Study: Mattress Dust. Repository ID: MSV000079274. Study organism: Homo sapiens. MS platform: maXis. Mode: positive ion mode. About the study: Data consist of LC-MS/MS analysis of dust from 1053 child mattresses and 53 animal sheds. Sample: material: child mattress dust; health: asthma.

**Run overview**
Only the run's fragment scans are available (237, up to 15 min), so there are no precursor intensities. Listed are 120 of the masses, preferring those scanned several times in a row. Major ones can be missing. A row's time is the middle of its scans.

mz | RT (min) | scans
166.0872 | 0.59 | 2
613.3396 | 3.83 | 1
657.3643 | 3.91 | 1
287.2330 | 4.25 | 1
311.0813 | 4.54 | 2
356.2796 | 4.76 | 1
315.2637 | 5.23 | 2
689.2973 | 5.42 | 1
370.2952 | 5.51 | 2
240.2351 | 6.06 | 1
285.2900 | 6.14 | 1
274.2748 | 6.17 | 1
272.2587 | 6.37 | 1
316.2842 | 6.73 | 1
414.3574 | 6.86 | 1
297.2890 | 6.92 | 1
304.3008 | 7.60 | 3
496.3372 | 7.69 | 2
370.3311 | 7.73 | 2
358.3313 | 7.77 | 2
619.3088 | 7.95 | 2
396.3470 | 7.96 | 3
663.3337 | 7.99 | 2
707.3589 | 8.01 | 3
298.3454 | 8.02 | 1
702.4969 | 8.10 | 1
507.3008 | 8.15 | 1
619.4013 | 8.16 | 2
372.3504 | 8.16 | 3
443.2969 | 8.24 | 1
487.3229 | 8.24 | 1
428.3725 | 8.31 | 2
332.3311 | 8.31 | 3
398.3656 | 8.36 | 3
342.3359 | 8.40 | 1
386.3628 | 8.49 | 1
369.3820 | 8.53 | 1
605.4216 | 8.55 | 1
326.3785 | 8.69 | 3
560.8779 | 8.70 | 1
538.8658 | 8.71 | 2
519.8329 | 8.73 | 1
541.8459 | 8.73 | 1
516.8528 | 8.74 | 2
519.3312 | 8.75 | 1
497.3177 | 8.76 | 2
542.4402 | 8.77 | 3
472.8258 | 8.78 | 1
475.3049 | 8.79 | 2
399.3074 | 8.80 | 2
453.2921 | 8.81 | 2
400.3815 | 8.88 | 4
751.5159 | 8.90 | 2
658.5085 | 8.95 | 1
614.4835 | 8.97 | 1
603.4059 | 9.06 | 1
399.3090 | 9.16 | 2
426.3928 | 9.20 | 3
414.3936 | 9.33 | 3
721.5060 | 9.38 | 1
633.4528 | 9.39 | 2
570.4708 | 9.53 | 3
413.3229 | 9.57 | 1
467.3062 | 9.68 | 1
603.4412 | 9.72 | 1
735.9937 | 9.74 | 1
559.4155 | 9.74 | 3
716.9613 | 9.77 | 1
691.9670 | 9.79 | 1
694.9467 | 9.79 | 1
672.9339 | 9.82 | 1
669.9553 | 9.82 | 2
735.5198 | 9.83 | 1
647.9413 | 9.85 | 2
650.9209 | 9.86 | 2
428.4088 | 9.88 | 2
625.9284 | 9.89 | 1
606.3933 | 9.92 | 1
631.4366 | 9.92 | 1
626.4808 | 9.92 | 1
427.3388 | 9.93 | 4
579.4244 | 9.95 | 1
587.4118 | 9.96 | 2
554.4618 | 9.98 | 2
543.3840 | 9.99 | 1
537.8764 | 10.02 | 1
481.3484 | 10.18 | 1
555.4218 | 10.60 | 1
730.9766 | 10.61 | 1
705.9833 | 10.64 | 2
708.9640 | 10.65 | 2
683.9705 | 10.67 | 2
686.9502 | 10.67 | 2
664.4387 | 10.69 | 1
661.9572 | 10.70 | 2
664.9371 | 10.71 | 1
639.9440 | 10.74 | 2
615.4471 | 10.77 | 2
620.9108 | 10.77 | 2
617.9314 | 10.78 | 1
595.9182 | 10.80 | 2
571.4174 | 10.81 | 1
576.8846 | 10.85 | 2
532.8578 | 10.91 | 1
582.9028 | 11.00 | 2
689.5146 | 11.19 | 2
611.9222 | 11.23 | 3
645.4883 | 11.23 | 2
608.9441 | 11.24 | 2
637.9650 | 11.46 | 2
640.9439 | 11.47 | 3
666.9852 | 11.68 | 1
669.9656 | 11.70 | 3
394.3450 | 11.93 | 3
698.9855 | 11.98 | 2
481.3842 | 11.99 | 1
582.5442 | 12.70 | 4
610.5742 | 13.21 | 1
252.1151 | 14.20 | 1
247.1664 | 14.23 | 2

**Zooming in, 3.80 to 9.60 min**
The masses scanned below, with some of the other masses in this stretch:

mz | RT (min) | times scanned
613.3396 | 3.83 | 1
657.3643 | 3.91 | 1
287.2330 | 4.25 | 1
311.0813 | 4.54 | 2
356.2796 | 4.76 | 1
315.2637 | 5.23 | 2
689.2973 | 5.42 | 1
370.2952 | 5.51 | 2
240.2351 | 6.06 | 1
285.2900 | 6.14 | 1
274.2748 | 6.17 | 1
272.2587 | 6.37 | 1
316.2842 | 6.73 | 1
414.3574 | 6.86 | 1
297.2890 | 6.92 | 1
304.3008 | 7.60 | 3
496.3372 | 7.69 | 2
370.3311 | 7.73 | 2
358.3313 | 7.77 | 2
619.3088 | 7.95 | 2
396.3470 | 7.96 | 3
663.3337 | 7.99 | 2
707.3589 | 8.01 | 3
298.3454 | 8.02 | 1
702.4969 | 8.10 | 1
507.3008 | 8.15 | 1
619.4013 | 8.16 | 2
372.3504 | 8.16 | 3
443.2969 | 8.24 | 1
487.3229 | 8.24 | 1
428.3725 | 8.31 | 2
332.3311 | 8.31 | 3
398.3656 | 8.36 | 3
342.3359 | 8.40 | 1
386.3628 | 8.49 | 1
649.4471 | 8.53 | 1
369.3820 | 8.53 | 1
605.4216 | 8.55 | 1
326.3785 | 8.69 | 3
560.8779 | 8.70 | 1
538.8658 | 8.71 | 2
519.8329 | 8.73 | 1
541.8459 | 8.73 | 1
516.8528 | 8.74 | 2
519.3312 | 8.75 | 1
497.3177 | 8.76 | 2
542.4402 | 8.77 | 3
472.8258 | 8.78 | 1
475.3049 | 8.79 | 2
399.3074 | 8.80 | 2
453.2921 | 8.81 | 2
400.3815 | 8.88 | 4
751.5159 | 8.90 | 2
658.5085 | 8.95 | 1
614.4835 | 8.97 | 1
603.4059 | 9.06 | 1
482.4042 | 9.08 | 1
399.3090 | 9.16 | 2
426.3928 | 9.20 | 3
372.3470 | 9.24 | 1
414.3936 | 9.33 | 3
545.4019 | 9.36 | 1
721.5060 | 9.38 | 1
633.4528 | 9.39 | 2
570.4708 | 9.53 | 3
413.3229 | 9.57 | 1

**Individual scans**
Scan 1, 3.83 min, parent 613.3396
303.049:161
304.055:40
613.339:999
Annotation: The ion is C26H54NaO14+. Another ion of the same compound would help confirm this.

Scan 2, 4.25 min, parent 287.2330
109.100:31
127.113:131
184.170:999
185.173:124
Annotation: [M+H]+ of C15H30N2O3, probably carboxymethyl-dimethyl-[3-(octanoylamino)propyl]azanium, CCCCCCCC(=O)NCCC[N+](C)(C)CC(=O)[O-].
Annotated peaks:
- m/z 184.170 C11H22NO+ (*CCCNC(=O)CCCCCCC)
- m/z 127.113 C8H15O+ (*C(=O)CCCCCCC)
Possible structures for C15H30N2O3 [M+H]+ (probability):
- carboxymethyl-dimethyl-[3-(octanoylamino)propyl]azanium, CCCCCCCC(=O)NCCC[N+](C)(C)CC(=O)[O-], p=0.82
- not listed, p=0.18

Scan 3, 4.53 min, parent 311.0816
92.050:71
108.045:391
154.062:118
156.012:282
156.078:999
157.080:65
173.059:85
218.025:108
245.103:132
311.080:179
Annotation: [M+H]+ of C12H14N4O4S, probably Sulfadimethoxine, COc1cc(NS(=O)(=O)c2ccc(N)cc2)nc(OC)n1. Class: Benzene and substituted derivatives.
Annotated peaks:
- m/z 311.080 C12H15N4O4S+ precursor
- m/z 245.103 C12H13N4O2+ loss of H2O2S
- m/z 156.078 C6H10N3O2+ (*Nc1cc(OC)nc(OC)n1)
- m/z 156.012 C6H6NO2S+ (*S(=O)(=O)c1ccc(N)cc1)
- m/z 154.062 C6H8N3O2+ (*Nc1cc(OC)nc(OC)n1)
- m/z 108.045 C6H6NO+
- m/z 92.050 C6H6N+ (*c1ccc(N)cc1)
Possible structures for C12H14N4O4S [M+H]+ (probability):
- Sulfadimethoxine, COc1cc(NS(=O)(=O)c2ccc(N)cc2)nc(OC)n1, p=0.78
- sulphamoprine, COc1cc(OC)nc(NS(=O)(=O)c2ccc(N)cc2)n1, p=0.09
- Sulfadoxine, COc1ncnc(NS(=O)(=O)c2ccc(N)cc2)c1OC, p=0.05
- not listed, p=0.08

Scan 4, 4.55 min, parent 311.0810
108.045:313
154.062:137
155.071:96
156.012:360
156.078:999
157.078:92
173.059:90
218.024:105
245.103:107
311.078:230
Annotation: [M+H]+ of C12H14N4O4S, probably Sulfadimethoxine, COc1cc(NS(=O)(=O)c2ccc(N)cc2)nc(OC)n1. Class: Benzene and substituted derivatives.
Annotated peaks:
- m/z 311.078 C12H15N4O4S+ precursor
- m/z 245.103 C12H13N4O2+ loss of H2O2S
- m/z 218.024 C6H8N3O4S+ (*S(=O)(=O)Nc1cc(OC)nc(OC)n1)
- m/z 156.078 C6H10N3O2+ (*Nc1cc(OC)nc(OC)n1)
- m/z 156.012 C6H6NO2S+ (*S(=O)(=O)c1ccc(N)cc1)
- m/z 155.071 C8H11O3+ loss of C4H4N4OS
- m/z 154.062 C6H8N3O2+ (*Nc1cc(OC)nc(OC)n1)
- m/z 108.045 C6H6NO+
Possible structures for C12H14N4O4S [M+H]+ (probability):
- Sulfadimethoxine, COc1cc(NS(=O)(=O)c2ccc(N)cc2)nc(OC)n1, p=0.78
- sulphamoprine, COc1cc(OC)nc(NS(=O)(=O)c2ccc(N)cc2)n1, p=0.09
- Sulfadoxine, COc1ncnc(NS(=O)(=O)c2ccc(N)cc2)c1OC, p=0.05
- not listed, p=0.08

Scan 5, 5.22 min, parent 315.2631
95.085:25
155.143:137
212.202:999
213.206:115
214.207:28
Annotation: [M+H]+ of C17H34N2O3; best candidate, uncertain: 2-[3-(decanoylamino)propyl-dimethylazaniumyl]acetate, CCCCCCCCCC(=O)NCCC[N+](C)(C)CC(=O)[O-].
Annotated peaks:
- m/z 212.202 C13H26NO+ loss of C4H9NO2
- m/z 155.143 C10H19O+ loss of C7H16N2O2
Possible structures for C17H34N2O3 [M+H]+ (probability):
- 2-[3-(decanoylamino)propyl-dimethylazaniumyl]acetate, CCCCCCCCCC(=O)NCCC[N+](C)(C)CC(=O)[O-], p=0.54
- not listed, p=0.46

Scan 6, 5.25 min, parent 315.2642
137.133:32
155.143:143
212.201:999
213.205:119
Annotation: [M+H]+ of C17H34N2O3; best candidate, uncertain: 2-[3-(decanoylamino)propyl-dimethylazaniumyl]acetate, CCCCCCCCCC(=O)NCCC[N+](C)(C)CC(=O)[O-].
Annotated peaks:
- m/z 212.201 C13H26NO+ loss of C4H9NO2
- m/z 155.143 C10H19O+ loss of C7H16N2O2
Possible structures for C17H34N2O3 [M+H]+ (probability):
- 2-[3-(decanoylamino)propyl-dimethylazaniumyl]acetate, CCCCCCCCCC(=O)NCCC[N+](C)(C)CC(=O)[O-], p=0.54
- not listed, p=0.46

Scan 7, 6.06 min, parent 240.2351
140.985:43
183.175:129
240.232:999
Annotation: Tentative composition C15H30NO+.
Annotated peaks:
- m/z 240.232 C15H30NO+ precursor
- m/z 183.175 C12H23O+ loss of C3H7N

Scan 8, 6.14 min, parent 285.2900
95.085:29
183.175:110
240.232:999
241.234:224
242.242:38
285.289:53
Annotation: [M+H]+ of C17H36N2O; probably N-[3-(Dimethylamino)propyl]dodecanamide, CCCCCCCCCCCC(=O)NCCCN(C)C or a near isomer. Class: Fatty Acyls.
Annotated peaks:
- m/z 285.289 C17H37N2O+ precursor
- m/z 240.232 C15H30NO+ loss of C2H7N
- m/z 183.175 C12H23O+ loss of C5H14N2

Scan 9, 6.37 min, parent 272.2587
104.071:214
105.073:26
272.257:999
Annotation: The ion is C16H34NO2+.
Annotated peaks:
- m/z 272.257 C16H34NO2+ precursor
- m/z 104.071 C4H10NO2+ loss of C12H24

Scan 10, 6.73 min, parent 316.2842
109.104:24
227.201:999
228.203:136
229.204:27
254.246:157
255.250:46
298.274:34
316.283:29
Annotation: Likely formula C18H37NO3 ([M+H]+, ion C18H38NO3+).
Annotated peaks:
- m/z 316.283 C18H38NO3+ precursor
- m/z 254.246 C16H32NO+ loss of C2H6O2
- m/z 227.201 C14H27O2+ loss of C4H11NO

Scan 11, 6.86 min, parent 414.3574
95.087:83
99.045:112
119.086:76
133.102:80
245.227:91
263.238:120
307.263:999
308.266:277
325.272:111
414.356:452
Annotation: Tentative composition C24H48NO4+. Some main peaks are unassigned, so the spectrum may be mixed.

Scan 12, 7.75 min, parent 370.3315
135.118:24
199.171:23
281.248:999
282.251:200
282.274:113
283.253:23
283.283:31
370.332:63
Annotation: Likely formula C22H44NO3 ([M]+, ion C22H44NO3+).
Annotated peaks:
- m/z 370.332 C22H44NO3+ precursor
- m/z 281.248 C18H33O2+ loss of C4H11NO
Possible structures for C22H44NO3 [M]+ (probability):
- CCCCCCC=CCCCCCCCC(=O)OCC[N+](C)(C)CCO (in silico), p=0.19
- not listed, p=0.81

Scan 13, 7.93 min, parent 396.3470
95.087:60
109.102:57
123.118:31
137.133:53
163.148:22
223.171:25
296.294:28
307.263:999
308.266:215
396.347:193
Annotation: Tentative composition C24H46NO3+.
Annotated peaks:
- m/z 396.347 C24H46NO3+ precursor
- m/z 307.263 C20H35O2+ loss of C4H11NO
- m/z 137.133 C10H17+
- m/z 109.102 C8H13+
- m/z 95.087 C7H11+
Possible structures for C24H46NO3 [M]+ (probability):
- CCCCCC=CCC=CCCCCCCCC(=O)OCC[N+](C)(C)CCO (in silico), p=0.16
- not listed, p=0.84

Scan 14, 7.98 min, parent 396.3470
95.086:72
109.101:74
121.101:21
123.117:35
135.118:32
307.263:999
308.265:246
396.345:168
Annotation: Tentative composition C24H46NO3+.
Annotated peaks:
- m/z 396.345 C24H46NO3+ precursor
- m/z 307.263 C20H35O2+ loss of C4H11NO
- m/z 109.101 C8H13+
- m/z 95.086 C7H11+
Possible structures for C24H46NO3 [M]+ (probability):
- CCCCCC=CCC=CCCCCCCCC(=O)OCC[N+](C)(C)CCO (in silico), p=0.16
- not listed, p=0.84

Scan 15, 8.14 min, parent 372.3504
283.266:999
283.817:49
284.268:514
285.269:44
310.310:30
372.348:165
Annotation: Tentatively 2-hexadecanoyloxyethyl-(2-hydroxyethyl)-dimethylazanium, CCCCCCCCCCCCCCCC(=O)OCC[N+](C)(C)CCO or a related isomer (C22H46NO3, [M]+). Class: Organonitrogen compounds.
Annotated peaks:
- m/z 372.348 C22H46NO3+ precursor
- m/z 283.266 C18H35O2+ loss of C4H11NO

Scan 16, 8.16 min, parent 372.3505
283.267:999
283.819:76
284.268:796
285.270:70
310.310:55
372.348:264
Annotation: The ion is C22H46NO3+.

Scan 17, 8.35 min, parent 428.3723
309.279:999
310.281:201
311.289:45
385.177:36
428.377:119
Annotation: Tentatively CCCCCCCCC=CCCCCCCCC(=O)OCC[N+](C)(CCO)CCO or a related isomer (C25H50NO4, [M]+).
Annotated peaks:
- m/z 428.377 C25H50NO4+ precursor
- m/z 309.279 C20H37O2+ loss of C5H13NO2

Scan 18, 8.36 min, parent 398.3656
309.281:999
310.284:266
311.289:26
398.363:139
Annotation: Tentatively CCCCCCCCC=CCCCCCCCC(=O)OCC[N+](C)(C)CCO or a related isomer (C24H48NO3, [M]+). Class: Fatty Acyls.
Annotated peaks:
- m/z 398.363 C24H48NO3+ precursor
- m/z 309.281 C20H37O2+ loss of C4H11NO

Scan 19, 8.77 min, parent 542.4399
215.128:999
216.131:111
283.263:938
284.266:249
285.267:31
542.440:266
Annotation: Tentative composition C31H60NO6+.
Annotated peaks:
- m/z 542.440 C31H60NO6+ precursor
- m/z 283.263 C18H35O2+
- m/z 215.128 C11H19O4+
Possible structures for C31H60NO6 [M]+ (probability):
- CCCCCCCCCCCCCCCC(=O)OCC[N+](C)(C)CCOC(=O)CCCCCCCC(=O)O (in silico), p=0.15
- not listed, p=0.85

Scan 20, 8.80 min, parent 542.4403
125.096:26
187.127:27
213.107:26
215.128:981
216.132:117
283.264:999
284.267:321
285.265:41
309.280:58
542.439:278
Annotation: Tentative composition C31H60NO6+.
Annotated peaks:
- m/z 542.439 C31H60NO6+ precursor
- m/z 309.280 C20H37O2+
- m/z 283.264 C18H35O2+
- m/z 215.128 C11H19O4+
Possible structures for C31H60NO6 [M]+ (probability):
- CCCCCCCCCCCCCCCC(=O)OCC[N+](C)(C)CCOC(=O)CCCCCCCC(=O)O (in silico), p=0.15
- not listed, p=0.85

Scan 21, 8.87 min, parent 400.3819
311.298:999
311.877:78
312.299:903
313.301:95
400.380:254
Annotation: Tentatively 2-hydroxyethyl-dimethyl-(2-octadecanoyloxyethyl)azanium, CCCCCCCCCCCCCCCCCC(=O)OCC[N+](C)(C)CCO or a related isomer (C24H50NO3, [M]+).
Annotated peaks:
- m/z 400.380 C24H50NO3+ precursor
- m/z 311.298 C20H39O2+ loss of C4H11NO

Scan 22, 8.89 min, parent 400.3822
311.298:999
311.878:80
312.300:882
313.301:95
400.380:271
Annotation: The ion is C24H50NO3+.

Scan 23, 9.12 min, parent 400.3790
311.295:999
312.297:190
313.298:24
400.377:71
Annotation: Tentatively 2-hydroxyethyl-dimethyl-(2-octadecanoyloxyethyl)azanium, CCCCCCCCCCCCCCCCCC(=O)OCC[N+](C)(C)CCO or a related isomer (C24H50NO3, [M]+).
Annotated peaks:
- m/z 400.377 C24H50NO3+ precursor
- m/z 311.295 C20H39O2+ loss of C4H11NO

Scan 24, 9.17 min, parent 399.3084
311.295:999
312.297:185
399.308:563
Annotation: Tentatively 2-[2-[2-(2-tridecan-7-yloxyethoxy)ethoxy]ethoxy]ethanol, CCCCCCC(CCCCCC)OCCOCCOCCOCCO or a related isomer (C21H44O5, [M+Na]+). Class: Organooxygen compounds. Another ion of the same compound would help confirm this.
Annotated peaks:
- m/z 399.308 C21H44NaO5+ precursor
- m/z 311.295 C20H39O2+

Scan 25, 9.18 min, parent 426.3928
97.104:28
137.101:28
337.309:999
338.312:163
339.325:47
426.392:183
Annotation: Tentative composition C26H52NO3+. This scan alone may not settle the call.
Annotated peaks:
- m/z 426.392 C26H52NO3+ precursor
- m/z 339.325 C22H43O2+ loss of C4H9NO
- m/z 337.309 C22H41O2+ loss of C4H11NO

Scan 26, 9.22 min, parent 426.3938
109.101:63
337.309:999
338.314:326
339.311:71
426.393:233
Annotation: Tentative composition C26H52NO3+.
Annotated peaks:
- m/z 426.393 C26H52NO3+ precursor
- m/z 337.309 C22H41O2+ loss of C4H11NO
- m/z 109.101 C8H13+

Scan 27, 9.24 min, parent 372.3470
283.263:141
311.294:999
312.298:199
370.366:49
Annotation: The ion is C22H46NO3+. Class: Fatty Acyls. This scan alone may not settle the call.
Annotated peaks:
- m/z 311.294 C20H39O2+ loss of C2H7NO
- m/z 283.263 C18H35O2+ loss of C4H11NO

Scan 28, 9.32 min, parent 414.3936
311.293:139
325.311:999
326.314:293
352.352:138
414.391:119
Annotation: Likely formula C25H52NO3 ([M]+, ion C25H52NO3+).
Annotated peaks:
- m/z 414.391 C25H52NO3+ precursor
- m/z 325.311 C21H41O2+ loss of C4H11NO
- m/z 311.293 C20H39O2+ loss of C5H13NO
Possible structures for C25H52NO3 [M]+ (probability):
- CCCCCCCCCCCCCCCCCC(=O)OCCC[N+](C)(C)CCO (in silico), p=0.11
- not listed, p=0.89

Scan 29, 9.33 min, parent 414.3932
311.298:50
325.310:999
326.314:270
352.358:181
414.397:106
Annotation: Likely formula C25H52NO3 ([M]+, ion C25H52NO3+).
Annotated peaks:
- m/z 414.397 C25H52NO3+ precursor
- m/z 352.358 C23H46NO+ loss of C2H6O2
- m/z 325.310 C21H41O2+ loss of C4H11NO
- m/z 311.298 C20H39O2+ loss of C5H13NO
Possible structures for C25H52NO3 [M]+ (probability):
- CCCCCCCCCCCCCCCCCC(=O)OCCC[N+](C)(C)CCO (in silico), p=0.11
- not listed, p=0.89

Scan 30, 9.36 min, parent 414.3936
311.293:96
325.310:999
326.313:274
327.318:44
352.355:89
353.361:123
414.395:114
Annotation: Likely formula C25H52NO3 ([M]+, ion C25H52NO3+).
Annotated peaks:
- m/z 414.395 C25H52NO3+ precursor
- m/z 352.355 C23H46NO+ loss of C2H6O2
- m/z 325.310 C21H41O2+ loss of C4H11NO
- m/z 311.293 C20H39O2+ loss of C5H13NO
Possible structures for C25H52NO3 [M]+ (probability):
- CCCCCCCCCCCCCCCCCC(=O)OCCC[N+](C)(C)CCO (in silico), p=0.11
- not listed, p=0.89

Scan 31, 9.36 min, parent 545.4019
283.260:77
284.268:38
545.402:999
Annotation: Likely formula C28H58O8 ([M+Na]+, ion C28H58NaO8+). Another ion of the same compound would help confirm this.
Annotated peaks:
- m/z 545.402 C28H58NaO8+ precursor
- m/z 283.260 C18H35O2+

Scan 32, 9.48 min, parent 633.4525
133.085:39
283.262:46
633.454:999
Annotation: Tentative composition C32H66NaO10+. Another ion of the same compound would help confirm this.
Annotated peaks:
- m/z 633.454 C32H66NaO10+ precursor
- m/z 283.262 C18H35O2+

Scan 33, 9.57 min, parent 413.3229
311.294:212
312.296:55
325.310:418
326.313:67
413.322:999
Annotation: Likely formula C22H46O5 ([M+Na]+, ion C22H46NaO5+). Class: Organooxygen compounds. Another ion of the same compound would help confirm this.
Annotated peaks:
- m/z 413.322 C22H46NaO5+ precursor
- m/z 325.310 C21H41O2+
- m/z 311.294 C20H39O2+

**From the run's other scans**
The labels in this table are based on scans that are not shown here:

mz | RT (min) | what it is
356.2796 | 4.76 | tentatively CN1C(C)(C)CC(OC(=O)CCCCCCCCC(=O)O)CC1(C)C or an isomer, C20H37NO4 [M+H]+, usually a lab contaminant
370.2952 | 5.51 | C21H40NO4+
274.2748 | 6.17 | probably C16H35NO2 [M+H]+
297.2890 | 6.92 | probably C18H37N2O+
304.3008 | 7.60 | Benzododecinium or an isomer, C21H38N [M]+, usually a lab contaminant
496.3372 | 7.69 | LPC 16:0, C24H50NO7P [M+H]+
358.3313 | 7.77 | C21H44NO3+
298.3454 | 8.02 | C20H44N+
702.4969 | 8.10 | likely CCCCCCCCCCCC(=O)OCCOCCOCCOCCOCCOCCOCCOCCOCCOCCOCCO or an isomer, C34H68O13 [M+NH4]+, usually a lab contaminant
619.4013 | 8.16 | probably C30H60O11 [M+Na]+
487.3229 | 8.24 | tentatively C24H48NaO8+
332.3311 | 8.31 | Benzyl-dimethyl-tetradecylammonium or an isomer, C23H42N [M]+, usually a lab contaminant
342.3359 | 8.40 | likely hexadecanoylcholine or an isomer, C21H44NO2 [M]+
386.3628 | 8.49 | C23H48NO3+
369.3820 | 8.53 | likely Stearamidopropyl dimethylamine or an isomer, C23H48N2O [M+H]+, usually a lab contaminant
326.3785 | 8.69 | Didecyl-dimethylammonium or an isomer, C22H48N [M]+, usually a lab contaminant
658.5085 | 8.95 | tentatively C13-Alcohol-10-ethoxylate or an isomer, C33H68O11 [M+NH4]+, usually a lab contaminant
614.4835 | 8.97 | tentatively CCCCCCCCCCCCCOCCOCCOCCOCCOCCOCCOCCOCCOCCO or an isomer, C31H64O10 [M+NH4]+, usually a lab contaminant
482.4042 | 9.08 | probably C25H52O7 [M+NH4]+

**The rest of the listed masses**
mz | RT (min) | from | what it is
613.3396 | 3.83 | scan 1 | probably C26H54NaO14+
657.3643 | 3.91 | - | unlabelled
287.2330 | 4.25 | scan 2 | likely carboxymethyl-dimethyl-[3-(octanoylamino)propyl]azanium, C15H30N2O3 [M+H]+, usually a lab contaminant
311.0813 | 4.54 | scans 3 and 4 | likely Sulfadimethoxine, C12H14N4O4S [M+H]+, often an added standard
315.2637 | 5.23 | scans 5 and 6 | tentatively 2-[3-(decanoylamino)propyl-dimethylazaniumyl]acetate, C17H34N2O3 [M+H]+, usually a lab contaminant
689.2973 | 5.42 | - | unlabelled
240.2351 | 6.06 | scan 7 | tentatively C15H30NO+
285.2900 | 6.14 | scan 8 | likely N-[3-(Dimethylamino)propyl]dodecanamide or an isomer, C17H36N2O [M+H]+, usually a lab contaminant
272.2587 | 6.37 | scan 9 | C16H34NO2+
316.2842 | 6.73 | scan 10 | probably C18H37NO3 [M+H]+
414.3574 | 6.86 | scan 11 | tentatively C24H48NO4+ (the spectrum may be mixed)
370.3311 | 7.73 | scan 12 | probably C22H44NO3 [M]+
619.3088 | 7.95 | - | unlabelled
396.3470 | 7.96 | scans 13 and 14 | tentatively C24H46NO3+
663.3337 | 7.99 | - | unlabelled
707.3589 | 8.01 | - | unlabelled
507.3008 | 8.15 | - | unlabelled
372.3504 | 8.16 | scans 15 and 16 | tentatively 2-hexadecanoyloxyethyl-(2-hydroxyethyl)-dimethylazanium or an isomer, C22H46NO3 [M]+
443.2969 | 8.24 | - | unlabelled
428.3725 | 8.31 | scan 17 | tentatively CCCCCCCCC=CCCCCCCCC(=O)OCC[N+](C)(CCO)CCO or an isomer, C25H50NO4 [M]+, usually a lab contaminant
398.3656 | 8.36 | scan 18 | tentatively CCCCCCCCC=CCCCCCCCC(=O)OCC[N+](C)(C)CCO or an isomer, C24H48NO3 [M]+, usually a lab contaminant
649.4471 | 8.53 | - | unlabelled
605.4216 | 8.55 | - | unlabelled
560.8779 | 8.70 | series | likely an ethoxylated polymer, one of a series with steps of C2H4O
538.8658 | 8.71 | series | likely an ethoxylated polymer, one of a series with steps of C2H4O
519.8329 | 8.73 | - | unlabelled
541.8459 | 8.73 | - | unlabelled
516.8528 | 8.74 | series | likely an ethoxylated polymer, one of a series with steps of C2H4O
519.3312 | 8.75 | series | likely an ethoxylated polymer, one of a series with steps of C2H4O
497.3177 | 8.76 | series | likely an ethoxylated polymer, one of a series with steps of C2H4O
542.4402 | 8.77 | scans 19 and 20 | tentatively C31H60NO6+
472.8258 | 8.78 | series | likely an ethoxylated polymer, one of a series with steps of C2H4O
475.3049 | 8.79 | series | likely an ethoxylated polymer, one of a series with steps of C2H4O
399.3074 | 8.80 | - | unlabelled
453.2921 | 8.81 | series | likely an ethoxylated polymer, one of a series with steps of C2H4O
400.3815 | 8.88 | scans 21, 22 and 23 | tentatively 2-hydroxyethyl-dimethyl-(2-octadecanoyloxyethyl)azanium or an isomer, C24H50NO3 [M]+, usually a lab contaminant
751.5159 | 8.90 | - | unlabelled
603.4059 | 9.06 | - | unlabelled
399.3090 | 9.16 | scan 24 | tentatively 2-[2-[2-(2-tridecan-7-yloxyethoxy)ethoxy]ethoxy]ethanol or an isomer, C21H44O5 [M+Na]+, usually a lab contaminant
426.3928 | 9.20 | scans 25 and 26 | tentatively C26H52NO3+
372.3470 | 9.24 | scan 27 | probably C22H46NO3+
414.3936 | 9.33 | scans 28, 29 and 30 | probably C25H52NO3 [M]+
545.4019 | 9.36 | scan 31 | probably C28H58O8 [M+Na]+
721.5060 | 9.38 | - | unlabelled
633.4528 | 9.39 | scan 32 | tentatively C32H66NaO10+
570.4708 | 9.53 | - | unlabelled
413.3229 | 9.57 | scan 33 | probably C22H46O5 [M+Na]+